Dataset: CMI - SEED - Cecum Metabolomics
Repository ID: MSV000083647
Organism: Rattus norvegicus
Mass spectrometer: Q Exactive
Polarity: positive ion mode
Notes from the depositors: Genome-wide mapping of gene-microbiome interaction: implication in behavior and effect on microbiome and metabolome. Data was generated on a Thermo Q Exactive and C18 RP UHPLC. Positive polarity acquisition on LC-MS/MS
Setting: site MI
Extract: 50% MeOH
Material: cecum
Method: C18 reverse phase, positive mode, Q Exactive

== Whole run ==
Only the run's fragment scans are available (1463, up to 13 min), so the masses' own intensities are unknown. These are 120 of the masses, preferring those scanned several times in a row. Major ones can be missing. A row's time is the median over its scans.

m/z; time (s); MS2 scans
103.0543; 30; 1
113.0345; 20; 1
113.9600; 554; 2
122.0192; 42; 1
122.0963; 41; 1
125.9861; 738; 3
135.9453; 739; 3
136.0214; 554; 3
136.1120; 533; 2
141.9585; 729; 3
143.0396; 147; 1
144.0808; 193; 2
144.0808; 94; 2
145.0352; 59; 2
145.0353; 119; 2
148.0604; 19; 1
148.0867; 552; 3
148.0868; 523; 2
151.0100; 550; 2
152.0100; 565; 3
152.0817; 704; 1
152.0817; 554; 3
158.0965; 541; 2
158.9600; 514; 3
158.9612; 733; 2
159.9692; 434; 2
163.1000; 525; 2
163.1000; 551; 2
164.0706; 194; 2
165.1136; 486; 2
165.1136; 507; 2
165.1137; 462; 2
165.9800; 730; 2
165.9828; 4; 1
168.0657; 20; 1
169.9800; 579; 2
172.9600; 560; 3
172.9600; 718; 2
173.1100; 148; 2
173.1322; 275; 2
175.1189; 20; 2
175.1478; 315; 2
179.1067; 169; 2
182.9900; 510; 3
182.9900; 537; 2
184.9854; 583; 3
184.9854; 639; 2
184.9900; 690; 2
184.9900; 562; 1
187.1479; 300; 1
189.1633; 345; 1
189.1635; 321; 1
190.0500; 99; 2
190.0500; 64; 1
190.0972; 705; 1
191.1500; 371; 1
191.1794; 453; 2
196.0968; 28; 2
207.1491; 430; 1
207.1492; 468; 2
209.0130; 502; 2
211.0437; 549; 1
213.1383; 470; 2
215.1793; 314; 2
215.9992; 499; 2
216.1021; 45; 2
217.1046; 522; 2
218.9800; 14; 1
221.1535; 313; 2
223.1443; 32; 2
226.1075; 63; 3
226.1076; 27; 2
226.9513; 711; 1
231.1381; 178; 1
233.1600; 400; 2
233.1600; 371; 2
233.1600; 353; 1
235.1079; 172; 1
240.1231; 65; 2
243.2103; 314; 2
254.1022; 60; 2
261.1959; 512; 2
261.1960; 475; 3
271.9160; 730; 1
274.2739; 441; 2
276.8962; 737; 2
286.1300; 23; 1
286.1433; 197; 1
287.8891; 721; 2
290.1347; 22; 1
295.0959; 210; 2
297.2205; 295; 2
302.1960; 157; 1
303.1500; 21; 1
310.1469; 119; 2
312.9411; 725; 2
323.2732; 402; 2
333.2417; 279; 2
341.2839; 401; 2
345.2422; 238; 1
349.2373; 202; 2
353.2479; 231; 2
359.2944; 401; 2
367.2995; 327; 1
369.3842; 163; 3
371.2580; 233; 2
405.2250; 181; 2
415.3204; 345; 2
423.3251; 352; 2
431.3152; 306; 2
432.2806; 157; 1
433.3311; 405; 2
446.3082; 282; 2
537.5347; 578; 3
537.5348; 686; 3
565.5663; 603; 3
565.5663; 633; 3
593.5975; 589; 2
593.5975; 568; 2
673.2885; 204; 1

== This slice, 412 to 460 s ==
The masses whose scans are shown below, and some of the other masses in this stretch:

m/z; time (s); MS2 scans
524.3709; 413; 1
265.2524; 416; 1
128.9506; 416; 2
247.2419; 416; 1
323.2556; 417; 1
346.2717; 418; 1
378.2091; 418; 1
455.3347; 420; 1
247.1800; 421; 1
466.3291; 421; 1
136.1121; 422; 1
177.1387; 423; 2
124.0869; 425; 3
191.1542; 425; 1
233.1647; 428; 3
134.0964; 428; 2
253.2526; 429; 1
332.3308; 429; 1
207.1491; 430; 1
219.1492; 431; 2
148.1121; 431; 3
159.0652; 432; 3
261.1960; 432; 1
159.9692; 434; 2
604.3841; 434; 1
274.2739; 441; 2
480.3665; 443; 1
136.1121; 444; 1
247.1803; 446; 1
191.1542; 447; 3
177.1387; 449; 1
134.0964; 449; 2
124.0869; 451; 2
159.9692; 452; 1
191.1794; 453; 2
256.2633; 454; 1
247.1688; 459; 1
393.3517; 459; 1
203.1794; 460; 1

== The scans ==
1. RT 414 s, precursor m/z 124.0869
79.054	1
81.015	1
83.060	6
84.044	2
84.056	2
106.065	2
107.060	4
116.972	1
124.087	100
Composition C6H10N3+; not identified further. Estimated probability 1.00.
Peak formulas, by exact mass:
- 83.060 = C4H7N2+ (loss of C2H3N)
- 84.056 = C3H6N3+ (loss of C3H4)
- 107.060 = C6H7N2+ (loss of NH3)
- 124.087 = C6H10N3+ precursor

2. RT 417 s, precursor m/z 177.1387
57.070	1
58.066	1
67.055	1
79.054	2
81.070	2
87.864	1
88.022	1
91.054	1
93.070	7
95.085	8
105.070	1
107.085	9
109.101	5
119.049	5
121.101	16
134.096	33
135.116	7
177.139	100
Ion C11H17N2+, likely [M+H]+ of C11H16N2; structure open. Estimated probability 0.90.
Peak formulas, by exact mass:
- 58.066 = C3H8N+
- 67.055 = C5H7+
- 79.054 = C6H7+ (loss of C5H10N2)
- 81.070 = C6H9+ (loss of C5H8N2)
- 93.070 = C7H9+ (loss of C4H8N2)
- 95.085 = C7H11+ (loss of C4H6N2)
- 107.085 = C8H11+ (loss of C3H6N2)
- 109.101 = C8H13+ (loss of C3H4N2)
- 121.101 = C9H13+ (loss of C2H4N2)
- 134.096 = C9H12N+ (loss of C2H5N)
- 135.116 = C10H15+ (loss of CH2N2)
- 177.139 = C11H17N2+ precursor
Chance of each structure for C11H16N2 [M+H]+:
- 1-(3-Methylphenyl)piperazine, Cc1cccc(N2CCNCC2)c1, p=0.10
- 1-(4-methylphenyl)piperazine, Cc1ccc(N2CCNCC2)cc1, p=0.06
- Ortho-Methylphenylpiperazine, Cc1ccccc1N1CCNCC1, p=0.04
- none of these, p=0.80

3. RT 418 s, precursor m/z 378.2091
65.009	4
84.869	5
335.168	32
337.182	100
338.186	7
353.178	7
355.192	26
Candidate ion formulas, none certain: C21H32NO3S+ 0.29. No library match.

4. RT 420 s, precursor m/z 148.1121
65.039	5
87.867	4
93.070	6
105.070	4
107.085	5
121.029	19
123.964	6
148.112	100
Composition C10H14N+; not identified further.

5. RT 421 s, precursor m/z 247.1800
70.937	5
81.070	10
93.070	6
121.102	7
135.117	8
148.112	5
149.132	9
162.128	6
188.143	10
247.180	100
Ion formula probably C15H23N2O+. Estimated probability 0.71.
Peak formulas, by exact mass:
- 81.070 = C6H9+
- 93.070 = C7H9+
- 121.102 = C9H13+
- 135.117 = C10H15+
- 148.112 = C10H14N+ (loss of C5H9NO)
- 149.132 = C11H17+ (loss of C4H6N2O)
- 162.128 = C11H16N+ (loss of C4H7NO)
- 188.143 = C13H18N+ (loss of C2H5NO)
- 247.180 = C15H23N2O+ precursor

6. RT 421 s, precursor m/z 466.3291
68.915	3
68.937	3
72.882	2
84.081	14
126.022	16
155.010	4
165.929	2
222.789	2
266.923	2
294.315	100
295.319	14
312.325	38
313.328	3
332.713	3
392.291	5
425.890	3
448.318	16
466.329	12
Ion C23H49NO6P+, likely [M+H]+ of C23H48NO6P; structure open. Estimated probability 0.98. Class: Glycerophospholipids.
Peak formulas, by exact mass:
- 84.081 = C5H10N+
- 155.010 = C3H8O5P+
- 294.315 = C20H40N+
- 312.325 = C20H42NO+
- 392.291 = C20H43NO4P+ (loss of C3H6O2)
- 448.318 = C23H47NO5P+ (loss of H2O)
- 466.329 = C23H49NO6P+ precursor
Chance of each structure for C23H48NO6P [M+H]+:
- CCCCCCCCC=CCCCCCCCCNCCOP(=O)(O)OCC(O)CO (in silico), p=0.15
- none of these, p=0.85

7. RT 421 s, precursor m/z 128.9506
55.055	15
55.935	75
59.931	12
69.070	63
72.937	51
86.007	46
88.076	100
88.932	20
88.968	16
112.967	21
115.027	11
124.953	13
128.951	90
Probably not a sample metabolite as such: iron adduct ion, FeC2H3NO2+. Estimated probability 0.97.

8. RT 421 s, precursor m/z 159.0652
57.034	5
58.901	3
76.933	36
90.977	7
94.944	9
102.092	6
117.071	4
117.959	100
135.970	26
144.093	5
Reads as inorganic or metal-containing ion. Estimated probability 0.80.

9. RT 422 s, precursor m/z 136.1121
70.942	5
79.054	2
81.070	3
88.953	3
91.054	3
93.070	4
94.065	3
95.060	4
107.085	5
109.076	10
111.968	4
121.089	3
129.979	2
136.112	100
Composition C9H14N+; not identified further.

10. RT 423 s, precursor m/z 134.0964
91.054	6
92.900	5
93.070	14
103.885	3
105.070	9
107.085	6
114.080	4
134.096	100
Composition C9H12N+; not identified further. Estimated probability 0.99.
Peak formulas, by exact mass:
- 91.054 = C7H7+ (loss of C2H5N)
- 93.070 = C7H9+ (loss of C2H3N)
- 105.070 = C8H9+ (loss of CH3N)
- 107.085 = C8H11+ (loss of HCN)
- 134.096 = C9H12N+ precursor

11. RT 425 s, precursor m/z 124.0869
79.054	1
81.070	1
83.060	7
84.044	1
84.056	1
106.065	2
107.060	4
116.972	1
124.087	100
Composition C6H10N3+; not identified further. Estimated probability 1.00. Class: Diazines.
Peak formulas, by exact mass:
- 83.060 = C4H7N2+ (loss of C2H3N)
- 84.056 = C3H6N3+ (loss of C3H4)
- 107.060 = C6H7N2+ (loss of NH3)
- 124.087 = C6H10N3+ precursor

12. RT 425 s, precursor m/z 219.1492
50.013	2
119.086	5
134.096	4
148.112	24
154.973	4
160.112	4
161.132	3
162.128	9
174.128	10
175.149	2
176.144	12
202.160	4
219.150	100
Ion C13H19N2O+, likely [M+H]+ of C13H18N2O; structure open. Estimated probability 0.83.
Peak formulas, by exact mass:
- 119.086 = C9H11+
- 134.096 = C9H12N+ (loss of C4H7NO)
- 148.112 = C10H14N+ (loss of C3H5NO)
- 160.112 = C11H14N+ (loss of C2H5NO)
- 161.132 = C12H17+ (loss of CH2N2O)
- 162.128 = C11H16N+ (loss of C2H3NO)
- 174.128 = C12H16N+ (loss of CH3NO)
- 176.144 = C12H18N+ (loss of HNCO)
- 219.150 = C13H19N2O+ precursor

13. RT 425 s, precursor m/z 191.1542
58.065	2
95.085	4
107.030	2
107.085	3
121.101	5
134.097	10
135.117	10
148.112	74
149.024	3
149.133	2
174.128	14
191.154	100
Ion C12H19N2+, likely [M+H]+ of C12H18N2; structure open. Estimated probability 0.95.
Peak formulas, by exact mass:
- 95.085 = C7H11+ (loss of C5H8N2)
- 121.101 = C9H13+ (loss of C3H6N2)
- 134.097 = C9H12N+ (loss of C3H7N)
- 135.117 = C10H15+ (loss of C2H4N2)
- 148.112 = C10H14N+ (loss of C2H5N)
- 174.128 = C12H16N+ (loss of NH3)
- 191.154 = C12H19N2+ precursor
Chance of each structure for C12H18N2 [M+H]+:
- 1-(2,3-dimethylphenyl)piperazine, Cc1cccc(N2CCNCC2)c1C, p=0.07
- 1-(3,4-dimethylphenyl)piperazine, Cc1ccc(N2CCNCC2)cc1C, p=0.04
- 1-(3,5-dimethylphenyl)piperazine, Cc1cc(C)cc(N2CCNCC2)c1, p=0.04
- none of these, p=0.85

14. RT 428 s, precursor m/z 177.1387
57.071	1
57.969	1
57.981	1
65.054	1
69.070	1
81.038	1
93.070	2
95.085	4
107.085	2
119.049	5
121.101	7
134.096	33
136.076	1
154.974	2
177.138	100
Ion C11H17N2+, likely [M+H]+ of C11H16N2; structure open. Estimated probability 0.84.
Peak formulas, by exact mass:
- 93.070 = C7H9+ (loss of C4H8N2)
- 95.085 = C7H11+ (loss of C4H6N2)
- 107.085 = C8H11+ (loss of C3H6N2)
- 121.101 = C9H13+ (loss of C2H4N2)
- 134.096 = C9H12N+ (loss of C2H5N)
- 177.138 = C11H17N2+ precursor
Chance of each structure for C11H16N2 [M+H]+:
- 1-(3-Methylphenyl)piperazine, Cc1cccc(N2CCNCC2)c1, p=0.19
- 1-(4-methylphenyl)piperazine, Cc1ccc(N2CCNCC2)cc1, p=0.05
- Ortho-Methylphenylpiperazine, Cc1ccccc1N1CCNCC1, p=0.03
- 1-methyl-3-phenylpiperazine, CN1CCNC(c2ccccc2)C1, p=0.03
- none of these, p=0.70

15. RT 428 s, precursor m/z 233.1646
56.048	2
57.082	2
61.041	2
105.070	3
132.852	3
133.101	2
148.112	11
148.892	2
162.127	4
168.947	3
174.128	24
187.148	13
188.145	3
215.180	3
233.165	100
Composition C14H21N2O+; not identified further. Estimated probability 0.99.
Peak formulas, by exact mass:
- 105.070 = C8H9+
- 133.101 = C10H13+
- 148.112 = C10H14N+ (loss of C4H7NO)
- 162.127 = C11H16N+ (loss of C3H5NO)
- 174.128 = C12H16N+ (loss of C2H5NO)
- 233.165 = C14H21N2O+ precursor

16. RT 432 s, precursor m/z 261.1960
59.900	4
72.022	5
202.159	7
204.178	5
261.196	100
Ion formula probably C16H25N2O+.

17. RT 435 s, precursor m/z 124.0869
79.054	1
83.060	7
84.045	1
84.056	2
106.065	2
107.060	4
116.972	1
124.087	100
Composition C6H10N3+; not identified further. Estimated probability 1.00.
Peak formulas, by exact mass:
- 83.060 = C4H7N2+ (loss of C2H3N)
- 84.056 = C3H6N3+ (loss of C3H4)
- 107.060 = C6H7N2+ (loss of NH3)
- 124.087 = C6H10N3+ precursor

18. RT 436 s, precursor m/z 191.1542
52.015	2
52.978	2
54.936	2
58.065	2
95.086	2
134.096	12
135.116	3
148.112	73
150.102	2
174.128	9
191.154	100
Ion C12H19N2+, likely [M+H]+ of C12H18N2; structure open. Estimated probability 0.90.
Peak formulas, by exact mass:
- 134.096 = C9H12N+ (loss of C3H7N)
- 148.112 = C10H14N+ (loss of C2H5N)
- 174.128 = C12H16N+ (loss of NH3)
- 191.154 = C12H19N2+ precursor

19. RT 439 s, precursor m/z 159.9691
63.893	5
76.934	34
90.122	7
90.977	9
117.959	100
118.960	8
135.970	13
Reads as inorganic or metal-containing ion. Estimated probability 0.80.

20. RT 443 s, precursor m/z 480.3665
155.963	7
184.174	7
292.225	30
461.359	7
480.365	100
Composition C26H51NNaO5+; not identified further. This scan alone may not settle the call. Estimated probability 0.91.
Peak formulas, by exact mass:
- 292.225 = C16H31NNaO2+
- 480.365 = C26H51NNaO5+ precursor

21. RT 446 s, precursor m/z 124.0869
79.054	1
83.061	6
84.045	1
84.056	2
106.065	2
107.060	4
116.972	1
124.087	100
Composition C6H10N3+; not identified further. Estimated probability 1.00.
Peak formulas, by exact mass:
- 83.061 = C4H7N2+ (loss of C2H3N)
- 84.056 = C3H6N3+ (loss of C3H4)
- 107.060 = C6H7N2+ (loss of NH3)
- 124.087 = C6H10N3+ precursor

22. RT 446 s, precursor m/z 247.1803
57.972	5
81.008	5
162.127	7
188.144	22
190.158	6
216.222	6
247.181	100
Composition C15H23N2O+; not identified further. Estimated probability 0.98.
Peak formulas, by exact mass:
- 81.008 = C3HN2O+
- 162.127 = C11H16N+ (loss of C4H7NO)
- 188.144 = C13H18N+ (loss of C2H5NO)
- 247.181 = C15H23N2O+ precursor

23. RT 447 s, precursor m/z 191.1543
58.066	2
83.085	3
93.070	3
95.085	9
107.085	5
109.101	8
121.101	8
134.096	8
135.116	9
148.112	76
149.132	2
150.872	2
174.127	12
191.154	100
Ion C12H19N2+, likely [M+H]+ of C12H18N2; structure open. Estimated probability 0.96.
Peak formulas, by exact mass:
- 95.085 = C7H11+ (loss of C5H8N2)
- 107.085 = C8H11+ (loss of C4H8N2)
- 109.101 = C8H13+ (loss of C4H6N2)
- 121.101 = C9H13+ (loss of C3H6N2)
- 134.096 = C9H12N+ (loss of C3H7N)
- 135.116 = C10H15+ (loss of C2H4N2)
- 148.112 = C10H14N+ (loss of C2H5N)
- 174.127 = C12H16N+ (loss of NH3)
- 191.154 = C12H19N2+ precursor
Chance of each structure for C12H18N2 [M+H]+:
- 1-(2,3-dimethylphenyl)piperazine, Cc1cccc(N2CCNCC2)c1C, p=0.07
- 1-(3,4-dimethylphenyl)piperazine, Cc1ccc(N2CCNCC2)cc1C, p=0.04
- 1-(3,5-dimethylphenyl)piperazine, Cc1cc(C)cc(N2CCNCC2)c1, p=0.04
- none of these, p=0.85

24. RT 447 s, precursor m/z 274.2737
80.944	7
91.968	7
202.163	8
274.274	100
Ion formula probably C16H36NO2+.

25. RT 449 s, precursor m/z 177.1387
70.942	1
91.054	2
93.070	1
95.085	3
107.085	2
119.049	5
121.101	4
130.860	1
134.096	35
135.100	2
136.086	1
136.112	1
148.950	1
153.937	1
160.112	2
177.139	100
Ion C11H17N2+, likely [M+H]+ of C11H16N2; structure open. Estimated probability 0.87.
Peak formulas, by exact mass:
- 91.054 = C7H7+ (loss of C4H10N2)
- 95.085 = C7H11+ (loss of C4H6N2)
- 107.085 = C8H11+ (loss of C3H6N2)
- 121.101 = C9H13+ (loss of C2H4N2)
- 134.096 = C9H12N+ (loss of C2H5N)
- 160.112 = C11H14N+ (loss of NH3)
- 177.139 = C11H17N2+ precursor
Chance of each structure for C11H16N2 [M+H]+:
- 1-(3-Methylphenyl)piperazine, Cc1cccc(N2CCNCC2)c1, p=0.20
- 1-(4-methylphenyl)piperazine, Cc1ccc(N2CCNCC2)cc1, p=0.05
- Ortho-Methylphenylpiperazine, Cc1ccccc1N1CCNCC1, p=0.03
- 1-methyl-3-phenylpiperazine, CN1CCNC(c2ccccc2)C1, p=0.03
- none of these, p=0.69

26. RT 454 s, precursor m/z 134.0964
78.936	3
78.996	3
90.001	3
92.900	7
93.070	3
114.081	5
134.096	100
Ion formula probably C9H12N+.

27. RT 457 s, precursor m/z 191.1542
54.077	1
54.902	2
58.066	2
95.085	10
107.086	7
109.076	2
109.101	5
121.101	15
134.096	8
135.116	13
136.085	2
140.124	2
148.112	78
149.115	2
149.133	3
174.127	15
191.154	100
Ion C12H19N2+, likely [M+H]+ of C12H18N2; structure open. Estimated probability 0.95.
Peak formulas, by exact mass:
- 95.085 = C7H11+ (loss of C5H8N2)
- 107.086 = C8H11+ (loss of C4H8N2)
- 109.101 = C8H13+ (loss of C4H6N2)
- 121.101 = C9H13+ (loss of C3H6N2)
- 134.096 = C9H12N+ (loss of C3H7N)
- 135.116 = C10H15+ (loss of C2H4N2)
- 148.112 = C10H14N+ (loss of C2H5N)
- 149.133 = C11H17+ (loss of CH2N2)
- 174.127 = C12H16N+ (loss of NH3)
- 191.154 = C12H19N2+ precursor
Chance of each structure for C12H18N2 [M+H]+:
- 1-(2,3-dimethylphenyl)piperazine, Cc1cccc(N2CCNCC2)c1C, p=0.07
- 1-(3,4-dimethylphenyl)piperazine, Cc1ccc(N2CCNCC2)cc1C, p=0.04
- 1-(3,5-dimethylphenyl)piperazine, Cc1cc(C)cc(N2CCNCC2)c1, p=0.04
- none of these, p=0.85

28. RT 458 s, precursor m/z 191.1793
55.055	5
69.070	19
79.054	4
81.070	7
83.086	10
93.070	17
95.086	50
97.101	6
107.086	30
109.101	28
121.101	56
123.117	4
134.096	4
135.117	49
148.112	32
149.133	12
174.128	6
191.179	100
Composition C14H23+; not identified further. Estimated probability 1.00.
Peak formulas, by exact mass:
- 55.055 = C4H7+
- 69.070 = C5H9+
- 79.054 = C6H7+
- 81.070 = C6H9+
- 83.086 = C6H11+
- 93.070 = C7H9+ (loss of C7H14)
- 95.086 = C7H11+ (loss of C7H12)
- 97.101 = C7H13+ (loss of C7H10)
- 107.086 = C8H11+ (loss of C6H12)
- 109.101 = C8H13+ (loss of C6H10)
- 121.101 = C9H13+ (loss of C5H10)
- 123.117 = C9H15+ (loss of C5H8)
- 135.117 = C10H15+ (loss of C4H8)
- 149.133 = C11H17+ (loss of C3H6)
- 191.179 = C14H23+ precursor

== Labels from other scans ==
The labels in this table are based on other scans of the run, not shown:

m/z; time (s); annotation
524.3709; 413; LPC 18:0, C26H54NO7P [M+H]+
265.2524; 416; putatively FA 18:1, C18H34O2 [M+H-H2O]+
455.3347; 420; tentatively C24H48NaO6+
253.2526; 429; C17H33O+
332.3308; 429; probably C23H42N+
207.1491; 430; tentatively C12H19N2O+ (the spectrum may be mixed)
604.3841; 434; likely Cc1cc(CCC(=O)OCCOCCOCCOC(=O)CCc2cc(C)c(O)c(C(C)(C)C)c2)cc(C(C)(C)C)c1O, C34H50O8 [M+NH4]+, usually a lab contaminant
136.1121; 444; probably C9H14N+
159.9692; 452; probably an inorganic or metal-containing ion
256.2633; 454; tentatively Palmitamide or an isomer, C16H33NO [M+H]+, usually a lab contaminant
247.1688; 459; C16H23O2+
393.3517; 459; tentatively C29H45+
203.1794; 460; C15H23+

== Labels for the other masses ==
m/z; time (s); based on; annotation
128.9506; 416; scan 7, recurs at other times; probably an iron adduct ion (perhaps background, or a peak's tail)
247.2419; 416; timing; probably [M+H-2H2O]+ of the molecule that gives 265.2524 (putatively FA 18:1)
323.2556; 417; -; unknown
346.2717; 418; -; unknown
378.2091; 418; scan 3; unknown
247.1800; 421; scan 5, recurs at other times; tentatively C15H23N2O+ (perhaps background, or a peak's tail)
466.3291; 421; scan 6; probably C23H48NO6P [M+H]+
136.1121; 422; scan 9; probably C9H14N+
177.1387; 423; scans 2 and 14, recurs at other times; probably C11H16N2 [M+H]+ (perhaps background, or a peak's tail)
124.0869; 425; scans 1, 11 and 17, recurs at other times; C6H10N3+ (perhaps background, or a peak's tail)
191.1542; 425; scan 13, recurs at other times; probably C12H18N2 [M+H]+ (perhaps background, or a peak's tail)
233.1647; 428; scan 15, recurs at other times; C14H21N2O+ (perhaps background, or a peak's tail)
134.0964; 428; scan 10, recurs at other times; C9H12N+ (perhaps background, or a peak's tail)
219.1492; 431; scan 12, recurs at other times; probably C13H18N2O [M+H]+ (perhaps background, or a peak's tail)
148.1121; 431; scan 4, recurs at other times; probably C10H14N+ (perhaps background, or a peak's tail)
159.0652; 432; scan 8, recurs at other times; probably an inorganic or metal-containing ion (perhaps background, or a peak's tail)
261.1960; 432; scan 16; tentatively C16H25N2O+
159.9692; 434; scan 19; probably an inorganic or metal-containing ion
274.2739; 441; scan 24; tentatively C16H36NO2+
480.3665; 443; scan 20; probably C26H51NNaO5+
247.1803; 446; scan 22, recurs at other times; C15H23N2O+ (perhaps background, or a peak's tail)
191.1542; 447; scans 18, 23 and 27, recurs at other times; probably C12H18N2 [M+H]+ (perhaps background, or a peak's tail)
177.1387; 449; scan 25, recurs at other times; probably C11H16N2 [M+H]+ (perhaps background, or a peak's tail)
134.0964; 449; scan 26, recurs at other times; tentatively C9H12N+ (perhaps background, or a peak's tail)
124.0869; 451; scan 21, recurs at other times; C6H10N3+ (perhaps background, or a peak's tail)
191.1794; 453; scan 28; C14H23+

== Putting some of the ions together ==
- At 416 s, 2 masses probably come from one molecule, putatively FA 18:1 (C18H34O2): 265.2524 [M+H-H2O]+ and 247.2419 [M+H-2H2O]+.